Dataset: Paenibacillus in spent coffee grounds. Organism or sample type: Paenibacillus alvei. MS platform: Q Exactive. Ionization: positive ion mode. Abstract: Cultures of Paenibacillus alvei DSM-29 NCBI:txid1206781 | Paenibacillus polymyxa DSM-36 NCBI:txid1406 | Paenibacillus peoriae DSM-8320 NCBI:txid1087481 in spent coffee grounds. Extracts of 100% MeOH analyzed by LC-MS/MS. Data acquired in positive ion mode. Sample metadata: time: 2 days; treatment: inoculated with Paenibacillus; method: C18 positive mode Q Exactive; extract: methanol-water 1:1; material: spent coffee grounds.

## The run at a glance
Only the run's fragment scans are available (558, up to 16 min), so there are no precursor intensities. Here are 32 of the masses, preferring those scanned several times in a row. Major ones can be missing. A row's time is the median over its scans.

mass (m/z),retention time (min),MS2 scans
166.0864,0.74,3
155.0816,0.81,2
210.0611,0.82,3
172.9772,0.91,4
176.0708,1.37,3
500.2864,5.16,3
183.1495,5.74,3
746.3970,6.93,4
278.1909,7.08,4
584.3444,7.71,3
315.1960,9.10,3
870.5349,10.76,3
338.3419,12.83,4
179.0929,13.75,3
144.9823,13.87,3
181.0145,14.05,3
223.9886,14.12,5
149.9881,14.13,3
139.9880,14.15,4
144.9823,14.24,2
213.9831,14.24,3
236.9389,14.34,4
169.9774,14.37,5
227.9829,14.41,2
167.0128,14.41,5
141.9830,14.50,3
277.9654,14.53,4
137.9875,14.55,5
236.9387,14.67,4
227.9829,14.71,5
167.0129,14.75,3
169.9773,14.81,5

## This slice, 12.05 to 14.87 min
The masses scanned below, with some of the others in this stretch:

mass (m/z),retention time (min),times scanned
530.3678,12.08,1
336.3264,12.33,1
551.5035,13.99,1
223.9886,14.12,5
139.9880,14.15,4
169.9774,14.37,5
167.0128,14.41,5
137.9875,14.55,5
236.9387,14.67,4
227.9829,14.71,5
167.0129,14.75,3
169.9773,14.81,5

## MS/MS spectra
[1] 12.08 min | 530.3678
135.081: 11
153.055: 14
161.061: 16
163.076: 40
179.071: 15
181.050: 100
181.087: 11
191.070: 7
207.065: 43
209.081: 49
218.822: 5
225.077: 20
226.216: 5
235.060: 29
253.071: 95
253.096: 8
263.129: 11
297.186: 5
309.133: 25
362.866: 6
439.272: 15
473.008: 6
Ion C28H52NO8+, likely [M+NH4]+ of C28H48O8; structure open. Confidence 0.87.

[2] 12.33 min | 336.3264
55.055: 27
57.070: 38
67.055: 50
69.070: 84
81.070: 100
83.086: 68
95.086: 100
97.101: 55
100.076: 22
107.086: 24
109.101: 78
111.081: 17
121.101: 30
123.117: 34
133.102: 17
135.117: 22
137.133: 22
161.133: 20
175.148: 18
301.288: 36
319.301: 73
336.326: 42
Mass differences fit NH3 to 319.301, H2O + NH3 to 301.288. A weak lead: FA 22:2 amide, C22H41NO, [M+H]+. Confidence 0.61.

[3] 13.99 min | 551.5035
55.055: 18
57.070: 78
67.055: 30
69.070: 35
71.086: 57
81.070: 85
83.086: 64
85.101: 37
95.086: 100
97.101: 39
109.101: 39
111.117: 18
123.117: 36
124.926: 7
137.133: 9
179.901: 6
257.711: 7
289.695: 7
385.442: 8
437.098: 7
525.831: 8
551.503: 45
Best ion formula, uncertain: C35H67O4+. The call may need more than this one scan. Confidence 0.67.

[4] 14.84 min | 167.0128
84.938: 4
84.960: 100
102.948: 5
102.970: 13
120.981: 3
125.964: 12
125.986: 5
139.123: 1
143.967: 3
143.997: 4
Reads as inorganic or metal-containing ion. Confidence 0.80.

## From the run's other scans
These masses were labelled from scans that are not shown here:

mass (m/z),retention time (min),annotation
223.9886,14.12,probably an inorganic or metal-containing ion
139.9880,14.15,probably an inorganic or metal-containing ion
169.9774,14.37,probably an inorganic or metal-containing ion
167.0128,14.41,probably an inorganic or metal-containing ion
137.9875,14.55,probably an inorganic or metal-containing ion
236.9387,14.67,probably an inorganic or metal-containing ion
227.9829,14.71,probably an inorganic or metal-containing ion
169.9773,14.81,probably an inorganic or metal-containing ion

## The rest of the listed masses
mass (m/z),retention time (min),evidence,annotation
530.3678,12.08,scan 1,probably C28H48O8 [M+NH4]+
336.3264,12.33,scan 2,"tentatively FA 22:2 amide, C22H41NO [M+H]+, usually a lab contaminant"
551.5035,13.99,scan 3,tentatively C35H67O4+
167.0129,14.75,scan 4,probably an inorganic or metal-containing ion